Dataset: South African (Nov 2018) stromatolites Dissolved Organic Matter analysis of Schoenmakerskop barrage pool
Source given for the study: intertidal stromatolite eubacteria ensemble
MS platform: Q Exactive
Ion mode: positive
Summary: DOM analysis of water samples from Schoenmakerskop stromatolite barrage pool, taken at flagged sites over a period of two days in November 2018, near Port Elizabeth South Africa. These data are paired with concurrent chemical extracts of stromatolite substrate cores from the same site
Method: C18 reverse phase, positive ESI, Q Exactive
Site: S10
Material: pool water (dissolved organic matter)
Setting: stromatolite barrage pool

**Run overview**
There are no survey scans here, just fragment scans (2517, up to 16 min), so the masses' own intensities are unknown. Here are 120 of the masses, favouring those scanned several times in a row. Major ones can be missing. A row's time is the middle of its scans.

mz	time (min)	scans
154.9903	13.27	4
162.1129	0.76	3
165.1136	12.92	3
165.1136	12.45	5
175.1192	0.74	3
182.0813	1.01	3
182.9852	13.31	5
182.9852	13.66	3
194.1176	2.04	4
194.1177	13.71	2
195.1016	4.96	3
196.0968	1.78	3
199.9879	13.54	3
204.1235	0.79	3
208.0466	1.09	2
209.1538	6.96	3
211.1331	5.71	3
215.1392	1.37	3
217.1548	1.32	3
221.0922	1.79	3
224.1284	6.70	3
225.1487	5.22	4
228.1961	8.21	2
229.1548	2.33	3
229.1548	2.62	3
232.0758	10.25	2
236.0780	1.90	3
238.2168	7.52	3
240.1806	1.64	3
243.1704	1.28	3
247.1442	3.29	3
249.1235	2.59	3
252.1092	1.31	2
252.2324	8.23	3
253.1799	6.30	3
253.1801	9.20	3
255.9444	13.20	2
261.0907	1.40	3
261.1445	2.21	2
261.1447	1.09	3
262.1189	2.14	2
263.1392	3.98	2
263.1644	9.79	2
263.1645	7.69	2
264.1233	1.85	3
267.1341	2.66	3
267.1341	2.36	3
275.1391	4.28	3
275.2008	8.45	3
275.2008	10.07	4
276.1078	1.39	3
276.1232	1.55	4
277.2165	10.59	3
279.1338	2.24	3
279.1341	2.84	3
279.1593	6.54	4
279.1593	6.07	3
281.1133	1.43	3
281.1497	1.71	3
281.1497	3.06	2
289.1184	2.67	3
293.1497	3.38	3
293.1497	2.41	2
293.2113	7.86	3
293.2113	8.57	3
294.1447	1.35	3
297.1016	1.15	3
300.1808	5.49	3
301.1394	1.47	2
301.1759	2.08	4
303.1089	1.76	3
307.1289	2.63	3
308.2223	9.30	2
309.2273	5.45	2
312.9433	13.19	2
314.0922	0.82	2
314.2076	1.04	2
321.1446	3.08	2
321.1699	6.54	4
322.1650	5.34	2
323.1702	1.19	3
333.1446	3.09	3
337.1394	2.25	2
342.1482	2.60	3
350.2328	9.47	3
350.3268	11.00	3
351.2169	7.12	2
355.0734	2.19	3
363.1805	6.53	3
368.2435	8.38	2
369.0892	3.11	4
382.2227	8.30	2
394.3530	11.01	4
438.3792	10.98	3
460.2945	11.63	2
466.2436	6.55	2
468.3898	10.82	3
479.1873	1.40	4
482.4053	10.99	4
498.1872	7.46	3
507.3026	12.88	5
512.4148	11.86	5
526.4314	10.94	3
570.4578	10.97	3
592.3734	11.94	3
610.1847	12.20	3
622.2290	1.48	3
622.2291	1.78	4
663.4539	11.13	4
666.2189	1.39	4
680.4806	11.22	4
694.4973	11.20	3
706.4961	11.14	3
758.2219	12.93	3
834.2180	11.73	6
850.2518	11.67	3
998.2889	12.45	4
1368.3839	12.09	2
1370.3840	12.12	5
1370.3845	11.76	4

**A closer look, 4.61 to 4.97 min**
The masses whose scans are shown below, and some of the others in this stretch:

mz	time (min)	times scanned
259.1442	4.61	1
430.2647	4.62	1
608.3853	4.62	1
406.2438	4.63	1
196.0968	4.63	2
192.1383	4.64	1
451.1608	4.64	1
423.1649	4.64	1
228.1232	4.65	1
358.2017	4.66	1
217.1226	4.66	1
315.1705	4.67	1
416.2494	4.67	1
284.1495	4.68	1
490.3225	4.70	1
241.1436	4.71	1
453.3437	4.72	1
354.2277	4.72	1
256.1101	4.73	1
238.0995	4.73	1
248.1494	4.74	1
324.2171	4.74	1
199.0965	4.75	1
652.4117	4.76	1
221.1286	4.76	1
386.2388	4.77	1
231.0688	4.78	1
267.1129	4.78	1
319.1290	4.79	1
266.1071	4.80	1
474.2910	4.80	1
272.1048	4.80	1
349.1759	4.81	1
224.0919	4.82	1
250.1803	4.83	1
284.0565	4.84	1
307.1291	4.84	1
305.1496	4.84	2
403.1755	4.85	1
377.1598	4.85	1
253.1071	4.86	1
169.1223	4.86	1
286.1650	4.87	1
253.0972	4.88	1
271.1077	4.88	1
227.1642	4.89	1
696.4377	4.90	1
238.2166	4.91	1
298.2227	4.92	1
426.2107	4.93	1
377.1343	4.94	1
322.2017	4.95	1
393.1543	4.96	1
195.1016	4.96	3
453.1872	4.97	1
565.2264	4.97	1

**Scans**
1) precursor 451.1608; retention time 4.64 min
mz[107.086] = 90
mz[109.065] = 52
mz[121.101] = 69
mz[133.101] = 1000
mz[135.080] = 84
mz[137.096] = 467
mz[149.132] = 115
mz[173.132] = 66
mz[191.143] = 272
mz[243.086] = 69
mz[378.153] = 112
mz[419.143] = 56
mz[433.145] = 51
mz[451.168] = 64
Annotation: Formula candidates: C22H27O10+, score 0.79; C23H23N4O6+, score 0.15. If right, neutral C22H26O10, [M+H]+. If C22H27O10+: peaks explained: 243.086 C11H15O6+, 191.143 C13H19O+, 173.132 C13H17+, 149.132 C11H17+, 137.096 C9H13O+, 135.080 C9H11O+, 133.101 C10H13+, 109.065 C7H9O+, 107.086 C8H11+.

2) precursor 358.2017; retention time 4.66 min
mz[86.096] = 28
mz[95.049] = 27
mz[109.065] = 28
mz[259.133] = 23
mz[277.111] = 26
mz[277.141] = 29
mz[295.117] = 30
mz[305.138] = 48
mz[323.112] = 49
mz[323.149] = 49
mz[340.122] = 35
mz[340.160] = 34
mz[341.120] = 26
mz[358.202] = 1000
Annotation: Best ion formula, uncertain: C21H28NO4+. This spectrum alone may not be enough to confirm it. Confidence 0.59.
Assigned peaks: 95.049: C6H7O+; 109.065: C7H9O+; 259.133: C16H19O3+; 358.202: C21H28NO4+ (precursor)

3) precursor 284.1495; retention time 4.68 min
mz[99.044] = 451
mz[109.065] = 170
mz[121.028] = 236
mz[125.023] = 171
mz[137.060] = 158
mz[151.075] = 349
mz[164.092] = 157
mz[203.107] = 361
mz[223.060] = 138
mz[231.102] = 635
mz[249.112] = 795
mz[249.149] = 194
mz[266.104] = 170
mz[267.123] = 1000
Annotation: Composition C14H22NO5+; not identified further. Confidence 1.00.
Assigned peaks: 99.044: C5H7O2+; 109.065: C7H9O+; 121.028: C7H5O2+; 125.023: C6H5O3+; 137.060: C8H9O2+; 151.075: C9H11O2+; 164.092: C6H14NO4+; 203.107: C13H15O2+; 231.102: C14H15O3+; 249.112: C14H17O4+; 267.123: C14H19O5+

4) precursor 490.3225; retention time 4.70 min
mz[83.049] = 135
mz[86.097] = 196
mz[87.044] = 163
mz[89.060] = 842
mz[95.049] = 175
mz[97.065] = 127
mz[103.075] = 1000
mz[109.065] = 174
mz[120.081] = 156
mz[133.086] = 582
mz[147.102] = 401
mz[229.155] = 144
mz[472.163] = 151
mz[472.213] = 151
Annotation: C21H48NO11+; most likely C21H44O11 as [M+NH4]+. No structure assigned. Confidence 0.96.
Structure candidates for C21H44O11 [M+NH4]+, most likely first: COCCOCCOCCOCCOCCOCCOCCOCCOCCOCCO: 0.47; none of these: 0.53
Assigned peaks: 83.049: C5H7O+; 87.044: C4H7O2+; 89.060: C4H9O2+; 95.049: C6H7O+; 97.065: C6H9O+; 103.075: C5H11O2+; 109.065: C7H9O+; 133.086: C6H13O3+; 147.102: C7H15O3+

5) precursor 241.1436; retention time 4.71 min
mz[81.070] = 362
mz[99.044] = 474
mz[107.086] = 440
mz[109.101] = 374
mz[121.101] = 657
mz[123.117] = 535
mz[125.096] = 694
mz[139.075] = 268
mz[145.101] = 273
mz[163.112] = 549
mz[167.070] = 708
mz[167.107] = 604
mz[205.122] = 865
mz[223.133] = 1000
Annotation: C13H21O4+; most likely C13H20O4 as [M+H]+. No structure assigned. Confidence 0.80.
Assigned peaks: 81.070: C6H9+; 99.044: C5H7O2+; 107.086: C8H11+; 109.101: C8H13+; 123.117: C9H15+; 125.096: C8H13O+; 139.075: C8H11O2+; 145.101: C11H13+; 163.112: C11H15O+; 167.070: C9H11O3+; 167.107: C10H15O2+; 205.122: C13H17O2+; 223.133: C13H19O3+

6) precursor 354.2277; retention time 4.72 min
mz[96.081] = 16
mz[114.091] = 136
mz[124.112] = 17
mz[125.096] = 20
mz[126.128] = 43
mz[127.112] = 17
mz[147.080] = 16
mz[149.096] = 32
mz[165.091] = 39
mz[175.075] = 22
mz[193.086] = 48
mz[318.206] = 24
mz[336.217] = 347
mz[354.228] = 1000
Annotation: C19H32NO5+; most likely C19H31NO5 as [M+H]+. No structure assigned. Confidence 0.96.
Assigned peaks: 96.081: C6H10N+; 114.091: C6H12NO+; 124.112: C8H14N+; 125.096: C8H13O+; 126.128: C8H16N+; 127.112: C8H15O+; 147.080: C10H11O+; 149.096: C10H13O+; 165.091: C10H13O2+; 175.075: C11H11O2+; 193.086: C11H13O3+; 318.206: C19H28NO3+; 336.217: C19H30NO4+; 354.228: C19H32NO5+ (precursor)

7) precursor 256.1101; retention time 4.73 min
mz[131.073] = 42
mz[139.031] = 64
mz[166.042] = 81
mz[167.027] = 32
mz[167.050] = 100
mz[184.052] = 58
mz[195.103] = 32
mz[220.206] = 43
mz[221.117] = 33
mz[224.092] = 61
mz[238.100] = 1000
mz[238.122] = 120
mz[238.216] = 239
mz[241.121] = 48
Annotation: [M+H]+ of C13H18ClNO2; best candidate, uncertain: Radafaxine, CC1NC(C)(C)COC1(O)c1cccc(Cl)c1. Confidence 0.53.
Structure candidates for C13H18ClNO2 [M+H]+, most likely first: Radafaxine, CC1NC(C)(C)COC1(O)c1cccc(Cl)c1: 0.53; hydroxybupropion, CC(NC(C)(C)CO)C(=O)c1cccc(Cl)c1: 0.28; none of these: 0.19
Assigned peaks: 139.031: C8H8Cl+; 166.042: C9H9ClN+; 184.052: C9H11ClNO+; 238.100: C13H17ClNO+

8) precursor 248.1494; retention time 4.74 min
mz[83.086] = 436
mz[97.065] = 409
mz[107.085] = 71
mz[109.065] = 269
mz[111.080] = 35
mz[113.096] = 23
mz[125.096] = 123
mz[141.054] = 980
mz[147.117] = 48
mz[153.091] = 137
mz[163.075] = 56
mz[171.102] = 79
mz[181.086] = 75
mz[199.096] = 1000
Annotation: C11H22NO5+; most likely C11H18O5 as [M+NH4]+. No structure assigned. Confidence 0.99.
Assigned peaks: 83.086: C6H11+; 97.065: C6H9O+; 107.085: C8H11+; 109.065: C7H9O+; 125.096: C8H13O+; 153.091: C9H13O2+; 163.075: C10H11O2+; 171.102: C9H15O3+; 181.086: C10H13O3+; 199.096: C10H15O4+

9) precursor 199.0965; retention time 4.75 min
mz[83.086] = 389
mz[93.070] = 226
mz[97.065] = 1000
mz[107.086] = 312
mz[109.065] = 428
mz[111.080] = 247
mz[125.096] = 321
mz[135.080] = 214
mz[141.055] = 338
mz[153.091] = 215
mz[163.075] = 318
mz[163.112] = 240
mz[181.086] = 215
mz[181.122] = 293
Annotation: Composition C10H15O4+; not identified further. Confidence 1.00.
Assigned peaks: 83.086: C6H11+; 93.070: C7H9+; 97.065: C6H9O+; 107.086: C8H11+; 109.065: C7H9O+; 111.080: C7H11O+; 125.096: C8H13O+; 135.080: C9H11O+; 141.055: C7H9O3+; 153.091: C9H13O2+; 163.075: C10H11O2+; 181.086: C10H13O3+

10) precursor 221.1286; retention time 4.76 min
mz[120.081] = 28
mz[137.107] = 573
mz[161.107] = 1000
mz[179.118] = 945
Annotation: C12H17N2O2+; most likely C12H16N2O2 as [M+H]+. No structure assigned. Confidence 1.00. Class: Benzene and substituted derivatives.
Assigned peaks: 137.107: C8H13N2+; 161.107: C10H13N2+; 179.118: C10H15N2O+

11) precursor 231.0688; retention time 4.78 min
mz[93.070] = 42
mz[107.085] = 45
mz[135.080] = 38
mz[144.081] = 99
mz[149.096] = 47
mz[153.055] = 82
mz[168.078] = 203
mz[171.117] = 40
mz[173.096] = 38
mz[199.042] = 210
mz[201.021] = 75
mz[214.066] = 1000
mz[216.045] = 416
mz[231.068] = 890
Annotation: C10H15O4S+; most likely C10H14O4S as [M+H]+. No structure assigned. Confidence 0.97.
Structure candidates for C10H14O4S [M+H]+, most likely first: 1,2,3-trimethoxy-5-methylsulfinylbenzene, COc1cc(S(C)=O)cc(OC)c1OC: 0.14; COc1cc(OC)c([S+](C)[O-])cc1OC (in silico): 0.09; COc1cc([S+](C)[O-])c(C)c(O)c1OC (in silico): 0.03; none of these: 0.74
Assigned peaks: 93.070: C7H9+; 107.085: C8H11+; 149.096: C10H13O+; 153.055: C8H9O3+; 168.078: C9H12O3+•; 199.042: C9H11O3S+; 201.021: C8H9O4S+; 214.066: C10H14O3S+•; 216.045: C9H12O4S+•; 231.068: C10H15O4S+ (precursor)

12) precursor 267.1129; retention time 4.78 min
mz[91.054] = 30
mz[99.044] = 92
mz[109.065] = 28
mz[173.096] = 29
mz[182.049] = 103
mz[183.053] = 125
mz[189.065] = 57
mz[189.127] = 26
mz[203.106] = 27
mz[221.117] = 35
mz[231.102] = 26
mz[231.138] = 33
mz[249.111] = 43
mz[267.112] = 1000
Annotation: Reads as calcium adduct ion (CaC10H19N4O2+). Confidence 0.54.

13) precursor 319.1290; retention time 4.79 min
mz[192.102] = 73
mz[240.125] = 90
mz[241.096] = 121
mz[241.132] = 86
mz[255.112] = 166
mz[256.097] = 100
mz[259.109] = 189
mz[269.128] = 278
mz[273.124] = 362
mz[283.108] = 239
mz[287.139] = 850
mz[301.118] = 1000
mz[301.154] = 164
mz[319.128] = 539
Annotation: Best ion formula, uncertain: C16H19N2O5+. Confidence 0.61.
Assigned peaks: 192.102: C11H14NO2+; 241.096: C14H13N2O2+; 255.112: C15H15N2O2+; 256.097: C15H14NO3+; 273.124: C15H17N2O3+; 283.108: C16H15N2O3+; 301.118: C16H17N2O4+; 319.128: C16H19N2O5+ (precursor)

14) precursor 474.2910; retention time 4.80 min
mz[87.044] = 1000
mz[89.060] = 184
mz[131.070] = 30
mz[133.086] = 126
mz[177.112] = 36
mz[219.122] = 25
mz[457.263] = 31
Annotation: C20H44NO11+; most likely C20H40O11 as [M+NH4]+. No structure assigned. Confidence 1.00. Class: Organooxygen compounds.
Structure candidates for C20H40O11 [M+NH4]+, most likely first: CC(=O)OCCOCCOCCOCCOCCOCCOCCOCCOCCO (in silico): 0.23; none of these: 0.77
Assigned peaks: 87.044: C4H7O2+; 89.060: C4H9O2+; 133.086: C6H13O3+

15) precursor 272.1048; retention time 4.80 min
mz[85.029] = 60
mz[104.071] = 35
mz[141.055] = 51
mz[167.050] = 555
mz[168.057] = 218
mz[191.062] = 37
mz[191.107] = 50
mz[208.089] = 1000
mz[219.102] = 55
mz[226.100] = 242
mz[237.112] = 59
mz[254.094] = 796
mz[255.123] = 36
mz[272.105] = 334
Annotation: C13H19ClNO3+; most likely C13H18ClNO3 as [M+H]+. No structure assigned. Confidence 1.00. Class: Carboxylic acids and derivatives.
Structure candidates for C13H18ClNO3 [M+H]+, most likely first: CCC(NC(C)C(O)c1ccc(Cl)cc1)C(=O)O: 0.47; CCC(NCC(O)c1ccc(Cl)c(C)c1)C(=O)O: 0.03; none of these: 0.50
Assigned peaks: 85.029: C4H5O2+; 141.055: C7H9O3+; 167.050: C9H10ClN+•; 168.057: C9H11ClN+; 191.107: C12H15O2+; 208.089: C12H15ClN+; 226.100: C12H17ClNO+; 254.094: C13H17ClNO2+; 272.105: C13H19ClNO3+ (precursor)

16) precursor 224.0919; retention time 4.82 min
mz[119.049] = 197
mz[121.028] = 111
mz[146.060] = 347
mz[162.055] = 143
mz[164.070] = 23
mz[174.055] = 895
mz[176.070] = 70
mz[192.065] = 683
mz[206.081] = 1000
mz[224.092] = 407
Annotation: C11H14NO4+; most likely C11H13NO4 as [M+H]+. No structure assigned. Confidence 0.95.
Structure candidates for C11H13NO4 [M+H]+, most likely first: COC(=O)C1=CNC2OCC3(O)C=CC1C23: 0.23; COC(=O)C(CO)N=Cc1ccc(O)cc1: 0.09; COC(=O)C(CO)N=Cc1ccccc1O: 0.05; none of these: 0.63
Assigned peaks: 119.049: C8H7O+; 121.028: C7H5O2+; 146.060: C9H8NO+; 162.055: C9H8NO2+; 174.055: C10H8NO2+; 176.070: C10H10NO2+; 192.065: C10H10NO3+; 206.081: C11H12NO3+; 224.092: C11H14NO4+ (precursor)

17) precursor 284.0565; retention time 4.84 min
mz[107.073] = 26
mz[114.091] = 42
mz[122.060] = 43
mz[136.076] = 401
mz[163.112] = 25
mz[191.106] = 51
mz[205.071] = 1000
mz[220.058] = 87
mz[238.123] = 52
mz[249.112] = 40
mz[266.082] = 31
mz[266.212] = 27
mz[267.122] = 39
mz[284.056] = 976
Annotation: [M+H]+ of C10H12F3NO3S; best candidate, uncertain: Cc1c(OCC(F)(F)F)ccnc1CS(C)(=O)=O. Confidence 0.54. Class: Pyridines and derivatives.
Structure candidates for C10H12F3NO3S [M+H]+, most likely first: Cc1c(OCC(F)(F)F)ccnc1CS(C)(=O)=O: 0.54; Cc1c(OCC(F)(F)F)ccnc1CS(=O)CO: 0.08; none of these: 0.38
Assigned peaks: 114.091: C6H12NO+; 122.060: C7H8NO+; 136.076: C8H10NO+; 205.071: C9H10F3NO+•; 220.058: C9H9F3NO2+; 284.056: C10H13F3NO3S+ (precursor)

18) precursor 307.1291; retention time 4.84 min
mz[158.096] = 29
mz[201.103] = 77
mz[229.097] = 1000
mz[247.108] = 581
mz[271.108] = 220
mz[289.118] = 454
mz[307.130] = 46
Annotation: C15H19N2O5+; most likely C15H18N2O5 as [M+H]+. No structure assigned. Confidence 0.80.
Assigned peaks: 201.103: C12H13N2O+; 229.097: C13H13N2O2+; 247.108: C13H15N2O3+; 271.108: C15H15N2O3+; 289.118: C15H17N2O4+; 307.130: C15H19N2O5+ (precursor)

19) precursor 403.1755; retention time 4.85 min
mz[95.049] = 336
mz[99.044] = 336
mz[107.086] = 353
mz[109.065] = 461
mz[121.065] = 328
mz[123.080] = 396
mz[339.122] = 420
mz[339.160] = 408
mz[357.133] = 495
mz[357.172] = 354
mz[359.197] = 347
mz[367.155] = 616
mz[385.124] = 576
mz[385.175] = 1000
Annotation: Precursor loses 2 H2O to 367.155, C2H6O to 357.133, CH2O2 + H2O to 339.160. By mass alone: 123.080 C8H11O+, 121.065 C8H9O+, 109.065 C7H9O+, 107.086 C8H11+, 99.044 C5H7O2+, 95.049 C6H7O+.

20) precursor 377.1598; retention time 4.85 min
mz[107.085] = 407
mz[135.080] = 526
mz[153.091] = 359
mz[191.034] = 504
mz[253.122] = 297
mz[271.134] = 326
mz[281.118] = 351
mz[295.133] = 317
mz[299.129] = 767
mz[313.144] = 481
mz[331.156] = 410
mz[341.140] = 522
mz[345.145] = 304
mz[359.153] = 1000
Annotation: C20H25O7+; most likely C20H24O7 as [M+H]+. No structure assigned. Confidence 0.76.
Structure candidates for C20H24O7 [M+H]+, most likely first: Ailanthone, C=C1C(O)C2(O)OCC34C(CC5C(C)=CC(=O)C(O)C5(C)C23)OC(=O)CC14: 0.24; Shinjudilactone, CC1=CC(=O)C(O)C2(C)C1CC1OC(=O)CC3C(C)C4(O)C(=O)OCC13C42: 0.06; none of these: 0.70
Assigned peaks: 107.085: C8H11+; 135.080: C9H11O+; 153.091: C9H13O2+; 191.034: C10H7O4+; 253.122: C17H17O2+; 271.134: C17H19O3+; 281.118: C18H17O3+; 295.133: C19H19O3+; 299.129: C18H19O4+; 313.144: C19H21O4+

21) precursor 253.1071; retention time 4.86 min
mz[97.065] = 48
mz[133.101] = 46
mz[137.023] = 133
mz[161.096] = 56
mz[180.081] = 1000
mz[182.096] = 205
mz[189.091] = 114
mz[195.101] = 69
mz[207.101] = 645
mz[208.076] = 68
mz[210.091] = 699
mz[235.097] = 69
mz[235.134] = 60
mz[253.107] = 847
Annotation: C13H17O5+; most likely C13H16O5 as [M+H]+. No structure assigned. Some main peaks are unassigned, so the spectrum may be mixed.

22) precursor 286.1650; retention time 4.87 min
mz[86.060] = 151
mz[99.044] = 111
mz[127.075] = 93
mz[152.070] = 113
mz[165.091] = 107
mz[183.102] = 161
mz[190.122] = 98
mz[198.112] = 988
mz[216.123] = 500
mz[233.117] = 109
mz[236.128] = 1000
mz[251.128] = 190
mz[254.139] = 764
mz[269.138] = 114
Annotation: Composition C14H24NO5+; not identified further. Confidence 0.95.
Assigned peaks: 86.060: C4H8NO+; 99.044: C5H7O2+; 127.075: C7H11O2+; 152.070: C8H10NO2+; 165.091: C10H13O2+; 183.102: C10H15O3+; 190.122: C12H16NO+; 198.112: C10H16NO3+; 216.123: C10H18NO4+; 233.117: C14H17O3+; 236.128: C13H18NO3+; 251.128: C14H19O4+; 254.139: C13H20NO4+; 269.138: C14H21O5+

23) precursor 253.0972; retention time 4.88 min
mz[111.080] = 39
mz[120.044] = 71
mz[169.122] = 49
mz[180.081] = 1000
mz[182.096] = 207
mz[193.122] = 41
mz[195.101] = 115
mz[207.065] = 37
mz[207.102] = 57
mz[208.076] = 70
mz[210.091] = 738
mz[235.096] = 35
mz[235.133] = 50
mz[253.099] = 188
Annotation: [M+H]+ of C15H12N2O2; best candidate, uncertain: Oxcarbazepine, NC(=O)N1c2ccccc2CC(=O)c2ccccc21. Confidence 0.58. Class: Benzazepines.
Structure candidates for C15H12N2O2 [M+H]+, most likely first: Oxcarbazepine, NC(=O)N1c2ccccc2CC(=O)c2ccccc21: 0.58; Carbamazepine-10,11-epoxide, NC(=O)N1c2ccccc2C2OC2c2ccccc21: 0.19; none of these: 0.23
Assigned peaks: 120.044: C7H6NO+; 180.081: C13H10N+; 182.096: C13H12N+; 208.076: C14H10NO+; 210.091: C14H12NO+; 253.099: C15H13N2O2+ (precursor)

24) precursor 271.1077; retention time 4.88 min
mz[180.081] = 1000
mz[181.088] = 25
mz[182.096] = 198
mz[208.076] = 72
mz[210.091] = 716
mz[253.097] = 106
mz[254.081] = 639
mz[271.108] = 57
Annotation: [M+H]+ of 10,11-Dihydro-10,11-dihydroxycarbamazepine (C15H14N2O3); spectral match. NC(=O)N1c2ccccc2C(O)C(O)c2ccccc21. Class: Organoheterocyclic compounds > Benzazepines.
Assigned peaks: 180.081: C13H10N+; 182.096: C13H12N+; 208.076: C14H10NO+; 210.091: C14H12NO+; 253.097: C15H13N2O2+; 254.081: C15H12NO3+; 271.108: C15H15N2O3+ (precursor)

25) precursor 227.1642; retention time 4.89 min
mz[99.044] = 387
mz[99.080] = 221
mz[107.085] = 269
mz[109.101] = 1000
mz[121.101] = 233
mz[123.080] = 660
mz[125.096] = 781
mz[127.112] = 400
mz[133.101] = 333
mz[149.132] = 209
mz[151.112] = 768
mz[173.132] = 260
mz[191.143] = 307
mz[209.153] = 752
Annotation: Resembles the [M+H]+ spectrum of 7-methylidene-10-oxo-4-propan-2-ylundec-5-enoic acid (C=C(C=CC(CCC(=O)O)C(C)C)CCC(C)=O, m/z 253.1798); the precursor differs by -C2H2. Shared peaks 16, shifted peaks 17. Formula C13H22O3, [M+H]+. Treat the relationship as a lead only.
Assigned peaks: 99.044: C5H7O2+; 107.085: C8H11+; 109.101: C8H13+; 123.080: C8H11O+; 127.112: C8H15O+; 133.101: C10H13+; 149.132: C11H17+; 151.112: C10H15O+; 173.132: C13H17+; 191.143: C13H19O+; 209.153: C13H21O2+

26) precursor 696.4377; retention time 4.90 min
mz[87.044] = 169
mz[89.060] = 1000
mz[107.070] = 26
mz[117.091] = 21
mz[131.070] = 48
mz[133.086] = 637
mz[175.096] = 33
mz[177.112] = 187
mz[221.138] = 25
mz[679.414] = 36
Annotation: [M+NH4]+ of C30H62O16, probably HO-PEG15-OH, OCCOCCOCCOCCOCCOCCOCCOCCOCCOCCOCCOCCOCCOCCOCCO. Confidence 0.89. Class: Organooxygen compounds.
Structure candidates for C30H62O16 [M+NH4]+, most likely first: HO-PEG15-OH, OCCOCCOCCOCCOCCOCCOCCOCCOCCOCCOCCOCCOCCOCCOCCO: 0.89; none of these: 0.11
Assigned peaks: 87.044: C4H7O2+; 89.060: C4H9O2+ (*CCOCCO); 131.070: C6H11O3+; 133.086: C6H13O3+ (*CCOCCOCCO); 177.112: C8H17O4+ (*CCOCCOCCOCCO)

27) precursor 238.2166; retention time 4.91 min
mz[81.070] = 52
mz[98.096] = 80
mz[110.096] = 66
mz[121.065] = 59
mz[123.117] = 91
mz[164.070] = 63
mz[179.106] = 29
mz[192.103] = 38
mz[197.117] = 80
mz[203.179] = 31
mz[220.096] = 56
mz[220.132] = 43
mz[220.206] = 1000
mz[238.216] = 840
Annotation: C15H28NO+; most likely C15H27NO as [M+H]+. No structure assigned. Confidence 0.82.
Assigned peaks: 81.070: C6H9+; 98.096: C6H12N+; 110.096: C7H12N+; 121.065: C8H9O+; 123.117: C9H15+; 220.206: C15H26N+; 238.216: C15H28NO+ (precursor)

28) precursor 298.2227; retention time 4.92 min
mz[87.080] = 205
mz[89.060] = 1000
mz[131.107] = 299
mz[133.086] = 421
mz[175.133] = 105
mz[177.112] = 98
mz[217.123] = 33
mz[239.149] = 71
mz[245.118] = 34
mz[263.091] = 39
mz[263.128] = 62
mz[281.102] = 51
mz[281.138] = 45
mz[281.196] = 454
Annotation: C13H32NO6+; most likely C13H28O6 as [M+NH4]+. No structure assigned. Confidence 1.00.
Structure candidates for C13H28O6 [M+NH4]+, most likely first: 2-[2-[2-[2-(2-propoxyethoxy)ethoxy]ethoxy]ethoxy]ethanol, CCCOCCOCCOCCOCCOCCO: 0.46; none of these: 0.54
Assigned peaks: 87.080: C5H11O+; 89.060: C4H9O2+; 131.107: C7H15O2+; 133.086: C6H13O3+; 239.149: C10H23O6+; 281.196: C13H29O6+

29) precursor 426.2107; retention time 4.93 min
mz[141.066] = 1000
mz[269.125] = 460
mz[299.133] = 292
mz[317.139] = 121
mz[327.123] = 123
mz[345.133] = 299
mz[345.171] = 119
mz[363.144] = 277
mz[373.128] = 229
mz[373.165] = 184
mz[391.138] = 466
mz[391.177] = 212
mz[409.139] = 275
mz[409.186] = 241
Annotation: By mass alone: 141.066 C6H9N2O2+.

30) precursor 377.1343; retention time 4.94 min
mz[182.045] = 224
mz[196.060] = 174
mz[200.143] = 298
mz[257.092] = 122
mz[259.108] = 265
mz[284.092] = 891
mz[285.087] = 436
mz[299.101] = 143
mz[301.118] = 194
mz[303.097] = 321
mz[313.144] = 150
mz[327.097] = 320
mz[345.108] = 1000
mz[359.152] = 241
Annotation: C18H21N2O7+; most likely C18H20N2O7 as [M+H]+. No structure assigned. Confidence 0.94.
Structure candidates for C18H20N2O7 [M+H]+, most likely first: COC(=O)C1=C(C)NC(C)=C(C(=O)OC)C1c1ccc(OC)c([N+](=O)[O-])c1: 0.10; none of these: 0.90
Assigned peaks: 182.045: C8H8NO4+; 196.060: C9H10NO4+; 200.143: C14H18N+; 257.092: C14H13N2O3+; 259.108: C14H15N2O3+; 284.092: C16H14NO4+; 285.087: C15H13N2O4+; 301.118: C16H17N2O4+; 303.097: C15H15N2O5+; 327.097: C17H15N2O5+; 345.108: C17H17N2O6+

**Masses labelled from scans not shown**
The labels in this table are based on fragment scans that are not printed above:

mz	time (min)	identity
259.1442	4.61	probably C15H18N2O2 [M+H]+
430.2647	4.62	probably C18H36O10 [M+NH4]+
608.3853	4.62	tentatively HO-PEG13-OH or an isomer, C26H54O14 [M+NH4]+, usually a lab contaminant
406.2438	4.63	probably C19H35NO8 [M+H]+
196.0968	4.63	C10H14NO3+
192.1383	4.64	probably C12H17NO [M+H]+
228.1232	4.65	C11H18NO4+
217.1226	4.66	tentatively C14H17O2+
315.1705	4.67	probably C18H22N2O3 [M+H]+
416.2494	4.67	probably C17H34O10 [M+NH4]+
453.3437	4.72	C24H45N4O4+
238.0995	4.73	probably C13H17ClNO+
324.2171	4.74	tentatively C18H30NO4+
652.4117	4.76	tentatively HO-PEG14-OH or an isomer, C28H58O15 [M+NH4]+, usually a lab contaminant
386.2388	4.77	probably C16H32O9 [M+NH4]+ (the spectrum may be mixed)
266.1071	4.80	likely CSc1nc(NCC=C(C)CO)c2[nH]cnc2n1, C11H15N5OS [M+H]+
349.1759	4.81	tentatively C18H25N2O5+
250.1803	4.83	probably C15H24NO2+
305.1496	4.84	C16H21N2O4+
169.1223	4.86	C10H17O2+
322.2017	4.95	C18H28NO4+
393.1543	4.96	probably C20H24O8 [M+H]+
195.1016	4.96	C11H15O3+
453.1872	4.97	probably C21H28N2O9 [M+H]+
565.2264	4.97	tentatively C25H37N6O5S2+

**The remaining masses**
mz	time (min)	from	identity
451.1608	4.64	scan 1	not assigned
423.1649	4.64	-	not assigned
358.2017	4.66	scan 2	tentatively C21H28NO4+
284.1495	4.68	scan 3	C14H22NO5+
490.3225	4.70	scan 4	probably C21H44O11 [M+NH4]+, in a PEG-type series, so probably a contaminant
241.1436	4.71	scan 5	probably C13H20O4 [M+H]+
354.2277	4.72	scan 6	probably C19H31NO5 [M+H]+
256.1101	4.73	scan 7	tentatively Radafaxine, C13H18ClNO2 [M+H]+
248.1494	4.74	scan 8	probably C11H18O5 [M+NH4]+
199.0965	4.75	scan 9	C10H15O4+
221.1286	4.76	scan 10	probably C12H16N2O2 [M+H]+
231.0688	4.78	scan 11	probably C10H14O4S [M+H]+
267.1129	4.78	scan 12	probably a calcium adduct ion
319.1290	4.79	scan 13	tentatively C16H19N2O5+
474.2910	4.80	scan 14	probably C20H40O11 [M+NH4]+
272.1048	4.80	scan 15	probably C13H18ClNO3 [M+H]+
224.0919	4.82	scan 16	probably C11H13NO4 [M+H]+
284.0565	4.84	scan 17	tentatively Cc1c(OCC(F)(F)F)ccnc1CS(C)(=O)=O, C10H12F3NO3S [M+H]+
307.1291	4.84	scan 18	probably C15H18N2O5 [M+H]+
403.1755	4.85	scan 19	not assigned
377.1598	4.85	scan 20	probably C20H24O7 [M+H]+
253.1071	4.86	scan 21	probably C13H16O5 [M+H]+ (the spectrum may be mixed)
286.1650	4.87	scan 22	C14H24NO5+
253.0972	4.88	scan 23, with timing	tentatively Oxcarbazepine, C15H12N2O2 [M+H]+, though it may just be [M+H-H2O]+ of the molecule that gives 271.1077 (putatively 10,11-Dihydro-10,11-dihydroxycarbamazepine)
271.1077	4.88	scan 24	putatively 10,11-Dihydro-10,11-dihydroxycarbamazepine, C15H14N2O3 [M+H]+
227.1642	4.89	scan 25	probably C13H22O3 [M+H]+
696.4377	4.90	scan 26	likely HO-PEG15-OH, C30H62O16 [M+NH4]+, usually a lab contaminant
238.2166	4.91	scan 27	probably C15H27NO [M+H]+
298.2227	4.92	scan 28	probably C13H28O6 [M+NH4]+, in a PEG-type series, so probably a contaminant
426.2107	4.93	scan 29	not assigned
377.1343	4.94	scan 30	probably C18H20N2O7 [M+H]+